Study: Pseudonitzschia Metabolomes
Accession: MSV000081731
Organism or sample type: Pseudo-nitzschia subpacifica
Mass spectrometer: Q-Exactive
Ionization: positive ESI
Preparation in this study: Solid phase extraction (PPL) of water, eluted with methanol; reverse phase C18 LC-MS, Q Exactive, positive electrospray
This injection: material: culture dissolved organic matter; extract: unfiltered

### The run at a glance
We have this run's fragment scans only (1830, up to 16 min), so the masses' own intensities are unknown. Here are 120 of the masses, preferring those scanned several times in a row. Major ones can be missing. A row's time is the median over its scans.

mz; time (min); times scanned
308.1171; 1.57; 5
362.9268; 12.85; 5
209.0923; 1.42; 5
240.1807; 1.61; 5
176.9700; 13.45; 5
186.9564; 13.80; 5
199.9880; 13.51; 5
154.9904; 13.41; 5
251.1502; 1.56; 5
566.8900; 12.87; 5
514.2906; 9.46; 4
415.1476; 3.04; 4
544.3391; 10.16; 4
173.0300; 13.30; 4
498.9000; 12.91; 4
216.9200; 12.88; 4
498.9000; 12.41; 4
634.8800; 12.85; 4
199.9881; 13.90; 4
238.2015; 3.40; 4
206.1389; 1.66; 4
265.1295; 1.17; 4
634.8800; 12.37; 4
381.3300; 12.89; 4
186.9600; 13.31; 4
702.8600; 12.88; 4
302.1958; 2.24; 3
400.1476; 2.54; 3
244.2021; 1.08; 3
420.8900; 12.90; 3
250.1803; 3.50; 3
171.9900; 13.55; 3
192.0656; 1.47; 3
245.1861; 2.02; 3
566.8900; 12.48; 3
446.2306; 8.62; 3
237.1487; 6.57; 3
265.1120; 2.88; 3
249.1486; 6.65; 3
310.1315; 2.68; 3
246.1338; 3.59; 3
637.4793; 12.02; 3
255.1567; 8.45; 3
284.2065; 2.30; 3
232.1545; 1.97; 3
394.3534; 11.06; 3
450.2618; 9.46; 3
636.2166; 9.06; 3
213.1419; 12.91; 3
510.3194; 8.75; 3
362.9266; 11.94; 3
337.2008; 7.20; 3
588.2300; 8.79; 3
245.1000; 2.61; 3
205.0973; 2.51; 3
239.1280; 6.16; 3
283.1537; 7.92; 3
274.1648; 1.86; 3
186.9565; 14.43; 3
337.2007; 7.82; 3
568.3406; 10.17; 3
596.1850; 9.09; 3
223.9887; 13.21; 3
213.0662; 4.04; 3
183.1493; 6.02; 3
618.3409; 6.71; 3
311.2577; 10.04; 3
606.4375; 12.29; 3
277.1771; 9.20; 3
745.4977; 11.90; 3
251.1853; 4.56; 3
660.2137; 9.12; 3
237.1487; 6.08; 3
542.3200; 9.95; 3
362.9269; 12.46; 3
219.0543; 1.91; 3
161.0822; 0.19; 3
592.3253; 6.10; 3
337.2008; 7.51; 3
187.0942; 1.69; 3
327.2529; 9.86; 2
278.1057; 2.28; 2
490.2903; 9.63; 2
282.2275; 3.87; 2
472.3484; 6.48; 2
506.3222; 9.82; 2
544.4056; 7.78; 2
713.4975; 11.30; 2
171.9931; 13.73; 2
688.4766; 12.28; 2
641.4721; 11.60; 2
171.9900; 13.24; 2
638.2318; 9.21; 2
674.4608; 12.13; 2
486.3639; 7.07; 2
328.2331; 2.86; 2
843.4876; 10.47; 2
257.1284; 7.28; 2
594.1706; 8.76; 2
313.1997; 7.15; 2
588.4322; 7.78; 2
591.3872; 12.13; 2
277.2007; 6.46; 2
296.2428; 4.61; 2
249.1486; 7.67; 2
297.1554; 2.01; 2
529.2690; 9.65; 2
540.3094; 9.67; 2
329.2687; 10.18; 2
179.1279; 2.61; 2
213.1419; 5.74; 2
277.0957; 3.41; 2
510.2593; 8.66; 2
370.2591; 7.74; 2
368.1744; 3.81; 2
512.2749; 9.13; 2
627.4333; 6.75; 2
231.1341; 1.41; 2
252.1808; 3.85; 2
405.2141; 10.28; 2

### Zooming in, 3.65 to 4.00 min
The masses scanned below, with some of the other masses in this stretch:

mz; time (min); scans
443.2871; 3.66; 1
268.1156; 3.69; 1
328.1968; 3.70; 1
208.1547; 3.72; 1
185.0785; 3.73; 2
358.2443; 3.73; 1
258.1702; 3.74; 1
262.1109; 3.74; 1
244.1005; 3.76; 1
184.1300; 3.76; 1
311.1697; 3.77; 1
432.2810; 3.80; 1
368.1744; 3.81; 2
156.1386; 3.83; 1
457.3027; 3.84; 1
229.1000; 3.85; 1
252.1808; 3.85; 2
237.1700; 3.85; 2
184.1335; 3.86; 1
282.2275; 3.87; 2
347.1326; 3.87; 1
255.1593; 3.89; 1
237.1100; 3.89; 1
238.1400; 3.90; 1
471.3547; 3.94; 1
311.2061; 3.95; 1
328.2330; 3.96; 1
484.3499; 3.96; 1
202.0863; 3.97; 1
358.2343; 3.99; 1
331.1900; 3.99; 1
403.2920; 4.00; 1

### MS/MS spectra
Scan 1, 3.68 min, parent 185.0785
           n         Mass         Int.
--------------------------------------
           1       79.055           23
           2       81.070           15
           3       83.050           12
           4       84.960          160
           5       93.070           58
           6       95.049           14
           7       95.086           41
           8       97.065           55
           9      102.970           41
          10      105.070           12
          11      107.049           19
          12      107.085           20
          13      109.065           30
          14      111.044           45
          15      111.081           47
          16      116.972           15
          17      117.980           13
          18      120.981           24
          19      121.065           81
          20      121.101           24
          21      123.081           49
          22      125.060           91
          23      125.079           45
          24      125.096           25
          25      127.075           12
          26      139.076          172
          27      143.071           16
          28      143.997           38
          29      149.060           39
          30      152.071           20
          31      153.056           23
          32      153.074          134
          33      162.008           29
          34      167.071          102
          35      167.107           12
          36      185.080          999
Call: By mass alone: 143.071 C7H11O3+, 111.044 C6H7O2+. No confident formula. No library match.

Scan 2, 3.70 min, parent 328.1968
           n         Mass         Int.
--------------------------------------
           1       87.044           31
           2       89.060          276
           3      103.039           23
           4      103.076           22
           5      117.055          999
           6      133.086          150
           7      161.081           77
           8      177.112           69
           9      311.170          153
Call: [M+NH4]+ of C13H26O8, probably COC(=O)COCCOCCOCCOCCOCCO. Estimated probability 0.73. Likely class: Carboxylic acids and derivatives.
Candidates for C13H26O8 [M+NH4]+, with the chance of each:
COC(=O)COCCOCCOCCOCCOCCO (73%)
none of these (27%)
Assigned peaks:
89.060 C4H9O2+ (piece *CCOCCO)
117.055 C5H9O3+
133.086 C6H13O3+ (piece *CCOCCOCCO)
161.081 C7H13O4+
177.112 C8H17O4+ (piece *CCOCCOCCOCCO)
311.170 C13H27O8+

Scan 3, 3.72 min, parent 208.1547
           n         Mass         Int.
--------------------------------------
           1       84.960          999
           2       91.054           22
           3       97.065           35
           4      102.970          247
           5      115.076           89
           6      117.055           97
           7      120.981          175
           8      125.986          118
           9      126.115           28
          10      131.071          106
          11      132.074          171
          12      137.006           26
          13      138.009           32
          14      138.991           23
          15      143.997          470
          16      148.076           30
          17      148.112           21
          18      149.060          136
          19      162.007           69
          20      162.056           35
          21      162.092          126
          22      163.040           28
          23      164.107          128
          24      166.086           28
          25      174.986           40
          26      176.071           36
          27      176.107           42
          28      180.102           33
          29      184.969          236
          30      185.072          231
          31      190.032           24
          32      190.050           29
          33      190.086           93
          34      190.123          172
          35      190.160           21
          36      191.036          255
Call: Best ion formula, uncertain: C9H22NO4+. This spectrum alone may not be enough to confirm it. Much of the strong signal is not assigned to this ion.

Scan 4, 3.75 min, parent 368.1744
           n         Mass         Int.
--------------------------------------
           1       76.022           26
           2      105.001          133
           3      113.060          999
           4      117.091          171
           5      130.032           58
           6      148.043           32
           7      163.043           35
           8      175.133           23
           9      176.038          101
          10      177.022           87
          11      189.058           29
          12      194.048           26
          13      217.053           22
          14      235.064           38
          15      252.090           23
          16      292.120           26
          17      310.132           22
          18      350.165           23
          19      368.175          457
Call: Formula candidates: C15H30NO7S+ 0.64. The first would be C15H29NO7S as [M+H]+. Under C15H30NO7S+: fragment formulas: 177.022 C6H9O4S+, 176.038 C6H10NO3S+, 130.032 C5H8NOS+, 117.091 C6H13O2+, 113.060 C6H9O2+, 105.001 C3H5O2S+. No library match.

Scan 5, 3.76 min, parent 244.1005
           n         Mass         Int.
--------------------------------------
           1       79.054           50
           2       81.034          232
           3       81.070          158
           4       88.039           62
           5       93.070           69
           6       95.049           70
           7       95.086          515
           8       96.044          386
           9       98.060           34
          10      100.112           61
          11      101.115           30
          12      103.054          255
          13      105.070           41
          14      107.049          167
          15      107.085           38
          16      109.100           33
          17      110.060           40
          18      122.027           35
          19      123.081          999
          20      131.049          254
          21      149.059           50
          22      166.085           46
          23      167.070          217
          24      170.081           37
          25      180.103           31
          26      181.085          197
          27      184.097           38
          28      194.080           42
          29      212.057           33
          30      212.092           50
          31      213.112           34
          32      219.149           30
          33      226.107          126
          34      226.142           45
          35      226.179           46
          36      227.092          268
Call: Ion C11H18NO3S+, likely [M+H]+ of C11H17NO3S; structure open. Estimated probability 0.85. Likely class: Carboxylic acids and derivatives.
Assigned peaks:
79.054 C6H7+
81.034 C5H5O+
81.070 C6H9+
88.039 C3H6NO2+
93.070 C7H9+
95.049 C6H7O+
95.086 C7H11+
96.044 C5H6NO+
100.112 C6H14N+
103.054 C8H7+
105.070 C8H9+
107.049 C7H7O+
123.081 C8H11O+
131.049 C9H7O+
149.059 C9H9O2+
167.070 C9H11O3+
181.085 C10H13O3+

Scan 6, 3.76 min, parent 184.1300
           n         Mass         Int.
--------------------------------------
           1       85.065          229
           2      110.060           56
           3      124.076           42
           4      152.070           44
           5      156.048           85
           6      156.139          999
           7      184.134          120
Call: No confident formula. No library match.

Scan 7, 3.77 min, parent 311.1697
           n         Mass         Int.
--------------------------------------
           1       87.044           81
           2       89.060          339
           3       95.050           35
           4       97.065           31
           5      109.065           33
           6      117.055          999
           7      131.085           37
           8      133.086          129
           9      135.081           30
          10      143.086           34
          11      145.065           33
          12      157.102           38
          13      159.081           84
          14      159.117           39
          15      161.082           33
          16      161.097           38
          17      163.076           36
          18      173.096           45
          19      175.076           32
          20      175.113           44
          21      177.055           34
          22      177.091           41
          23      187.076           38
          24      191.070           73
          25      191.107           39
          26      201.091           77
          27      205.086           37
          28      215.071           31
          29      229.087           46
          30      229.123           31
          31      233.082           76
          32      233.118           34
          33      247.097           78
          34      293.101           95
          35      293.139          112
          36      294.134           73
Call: Comes out with scan 2, and the two masses fit one molecule, C13H26O8, as [M+NH4]+ there and [M+H]+ here. [M+H]+ of C13H26O8; a weak lead is COC(=O)COCCOCCOCCOCCOCCO or something close to it. Estimated probability 0.51.
Candidates for C13H26O8 [M+H]+, with the chance of each:
COC(=O)COCCOCCOCCOCCOCCO (20%)
none of these (80%)
Assigned peaks:
87.044 C4H7O2+
89.060 C4H9O2+
117.055 C5H9O3+
133.086 C6H13O3+
159.081 C11H11O+
175.113 C12H15O+
177.091 C11H13O2+

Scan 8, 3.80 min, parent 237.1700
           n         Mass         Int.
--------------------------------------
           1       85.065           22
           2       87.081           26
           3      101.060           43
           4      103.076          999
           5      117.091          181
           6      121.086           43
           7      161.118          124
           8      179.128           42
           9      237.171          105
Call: Composition C11H25O5+; not identified further. Estimated probability 1.00. Likely class: Organooxygen compounds.
Assigned peaks:
101.060 C5H9O2+
103.076 C5H11O2+
117.091 C6H13O2+
121.086 C5H13O3+
161.118 C8H17O3+
179.128 C8H19O4+
237.171 C11H25O5+ precursor

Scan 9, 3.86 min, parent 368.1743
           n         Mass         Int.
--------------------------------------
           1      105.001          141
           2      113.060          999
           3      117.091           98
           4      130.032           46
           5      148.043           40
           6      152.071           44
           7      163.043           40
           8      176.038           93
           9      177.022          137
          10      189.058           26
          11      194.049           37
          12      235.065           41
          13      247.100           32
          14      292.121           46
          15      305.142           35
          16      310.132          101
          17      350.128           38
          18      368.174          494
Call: Level 4: C15H29NO7S | [M+H]+.
Assigned peaks:
105.001 C3H5O2S+
113.060 C6H9O2+
117.091 C6H13O2+
130.032 C5H8NOS+
148.043 C5H10NO2S+
152.071 C8H10NO2+
163.043 C6H11O3S+
176.038 C6H10NO3S+
177.022 C6H9O4S+
235.065 C9H15O5S+
292.121 C12H22NO5S+
310.132 C12H24NO6S+
368.174 C15H30NO7S+ precursor

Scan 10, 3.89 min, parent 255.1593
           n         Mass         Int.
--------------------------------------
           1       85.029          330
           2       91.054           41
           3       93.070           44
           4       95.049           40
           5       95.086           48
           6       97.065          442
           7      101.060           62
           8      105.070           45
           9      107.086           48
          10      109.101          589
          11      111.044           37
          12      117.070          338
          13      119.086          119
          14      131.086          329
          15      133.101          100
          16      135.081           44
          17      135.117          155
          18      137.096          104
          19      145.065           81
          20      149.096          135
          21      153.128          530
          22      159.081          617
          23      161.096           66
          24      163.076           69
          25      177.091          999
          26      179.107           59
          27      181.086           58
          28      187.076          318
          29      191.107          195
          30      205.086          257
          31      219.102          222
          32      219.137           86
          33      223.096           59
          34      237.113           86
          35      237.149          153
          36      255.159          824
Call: Ion C14H23O4+, likely [M+H]+ of C14H22O4; structure open. Estimated probability 0.80.
Assigned peaks:
85.029 C4H5O2+
91.054 C7H7+
93.070 C7H9+
95.049 C6H7O+
95.086 C7H11+
97.065 C6H9O+
101.060 C5H9O2+
105.070 C8H9+
107.086 C8H11+
109.101 C8H13+
117.070 C9H9+
119.086 C9H11+
131.086 C10H11+
133.101 C10H13+
135.081 C9H11O+
135.117 C10H15+
137.096 C9H13O+
149.096 C10H13O+
153.128 C10H17O+
159.081 C11H11O+
161.096 C11H13O+
177.091 C11H13O2+
179.107 C11H15O2+
181.086 C10H13O3+
191.107 C12H15O2+
237.149 C14H21O3+
255.159 C14H23O4+ precursor

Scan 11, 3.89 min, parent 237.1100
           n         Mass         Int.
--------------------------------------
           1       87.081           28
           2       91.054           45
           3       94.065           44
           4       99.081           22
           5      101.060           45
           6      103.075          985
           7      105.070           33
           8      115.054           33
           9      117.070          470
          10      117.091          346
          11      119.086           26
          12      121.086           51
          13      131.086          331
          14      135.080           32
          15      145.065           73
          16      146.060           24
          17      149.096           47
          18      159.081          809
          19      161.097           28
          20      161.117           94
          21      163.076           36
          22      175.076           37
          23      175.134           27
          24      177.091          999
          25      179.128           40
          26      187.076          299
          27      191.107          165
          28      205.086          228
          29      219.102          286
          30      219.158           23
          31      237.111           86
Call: By mass alone: 161.117 C8H17O3+, 121.086 C5H13O3+, 117.091 C6H13O2+, 103.075 C5H11O2+. Formula candidates: C11H18NaO4+ 0.29. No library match.

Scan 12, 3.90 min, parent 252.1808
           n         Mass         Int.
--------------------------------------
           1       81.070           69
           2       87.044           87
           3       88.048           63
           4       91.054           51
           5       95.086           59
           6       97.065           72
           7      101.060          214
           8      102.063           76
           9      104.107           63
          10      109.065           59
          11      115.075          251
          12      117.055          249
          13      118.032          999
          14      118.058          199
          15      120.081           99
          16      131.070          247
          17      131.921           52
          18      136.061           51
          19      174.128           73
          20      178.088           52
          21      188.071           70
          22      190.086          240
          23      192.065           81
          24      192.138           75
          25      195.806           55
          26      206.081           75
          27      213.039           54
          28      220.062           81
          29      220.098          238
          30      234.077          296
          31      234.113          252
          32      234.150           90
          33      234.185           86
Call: By mass alone: 104.107 C5H14NO+. No confident formula. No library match.

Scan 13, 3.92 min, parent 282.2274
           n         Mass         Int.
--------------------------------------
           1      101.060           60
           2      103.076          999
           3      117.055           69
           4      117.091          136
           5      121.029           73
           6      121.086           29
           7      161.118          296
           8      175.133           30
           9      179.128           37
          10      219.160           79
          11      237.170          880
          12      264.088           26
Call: Ion C13H32NO5+, likely [M+NH4]+ of C13H28O5; structure open. Estimated probability 0.76.
Assigned peaks:
101.060 C5H9O2+
103.076 C5H11O2+
117.055 C5H9O3+
117.091 C6H13O2+
219.160 C11H23O4+
237.170 C11H25O5+

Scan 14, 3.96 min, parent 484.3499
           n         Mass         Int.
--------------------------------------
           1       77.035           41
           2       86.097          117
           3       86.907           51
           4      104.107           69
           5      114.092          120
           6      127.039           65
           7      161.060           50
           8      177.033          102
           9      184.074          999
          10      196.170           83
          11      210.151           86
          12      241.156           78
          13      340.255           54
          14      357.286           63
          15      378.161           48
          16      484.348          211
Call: By mass alone: 127.039 C6H7O3+, 114.092 C6H12NO+, 104.107 C5H14NO+, 86.097 C5H12N+. No confident formula. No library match.

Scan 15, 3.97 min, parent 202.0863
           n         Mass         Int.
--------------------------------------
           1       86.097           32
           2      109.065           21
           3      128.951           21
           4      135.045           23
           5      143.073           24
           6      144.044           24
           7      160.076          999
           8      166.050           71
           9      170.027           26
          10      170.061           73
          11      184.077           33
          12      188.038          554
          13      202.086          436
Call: Best ion formula, uncertain: C12H12NO2+. Estimated probability 0.50.
Assigned peaks:
160.076 C10H10NO+
170.061 C11H8NO+
202.086 C12H12NO2+ precursor

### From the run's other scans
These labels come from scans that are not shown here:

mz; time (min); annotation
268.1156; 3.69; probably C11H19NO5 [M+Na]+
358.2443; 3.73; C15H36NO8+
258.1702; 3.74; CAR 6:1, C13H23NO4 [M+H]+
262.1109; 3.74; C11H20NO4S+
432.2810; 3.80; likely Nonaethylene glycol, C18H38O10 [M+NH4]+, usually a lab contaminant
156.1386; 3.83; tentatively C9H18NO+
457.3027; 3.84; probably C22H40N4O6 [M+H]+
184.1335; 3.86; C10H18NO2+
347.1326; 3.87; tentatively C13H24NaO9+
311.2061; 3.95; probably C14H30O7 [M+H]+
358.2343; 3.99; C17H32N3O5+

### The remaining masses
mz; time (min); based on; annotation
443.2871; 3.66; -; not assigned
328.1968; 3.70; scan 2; likely COC(=O)COCCOCCOCCOCCOCCO, C13H26O8 [M+NH4]+, usually a lab contaminant
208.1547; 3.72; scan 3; tentatively C9H22NO4+ (the spectrum may be mixed)
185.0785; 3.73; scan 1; not assigned
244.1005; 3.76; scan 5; probably C11H17NO3S [M+H]+
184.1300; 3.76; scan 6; not assigned
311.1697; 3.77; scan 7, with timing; probably [M+H]+ of the molecule that gives 328.1968 (likely COC(=O)COCCOCCOCCOCCOCCO), usually a lab contaminant
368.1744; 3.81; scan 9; probably C15H29NO7S [M+H]+
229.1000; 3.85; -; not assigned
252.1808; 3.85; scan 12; not assigned
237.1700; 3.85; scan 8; C11H25O5+
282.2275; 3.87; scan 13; probably C13H28O5 [M+NH4]+
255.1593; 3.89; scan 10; probably C14H22O4 [M+H]+
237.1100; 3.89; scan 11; not assigned
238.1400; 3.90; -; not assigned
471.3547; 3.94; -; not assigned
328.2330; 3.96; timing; probably [M+NH4]+ of the molecule that gives 311.2061 (C14H30O7)
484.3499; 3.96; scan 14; not assigned
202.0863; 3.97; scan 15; tentatively C12H12NO2+
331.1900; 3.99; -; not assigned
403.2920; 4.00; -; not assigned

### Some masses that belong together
- At 3.70 min, 2 masses probably come from one molecule, likely COC(=O)COCCOCCOCCOCCOCCO (C13H26O8), usually a lab contaminant: 328.1968 [M+NH4]+ and 311.1697 [M+H]+.
- At 3.95 min, 2 masses probably come from one molecule, C14H30O7: 311.2061 [M+H]+ and 328.2330 [M+NH4]+.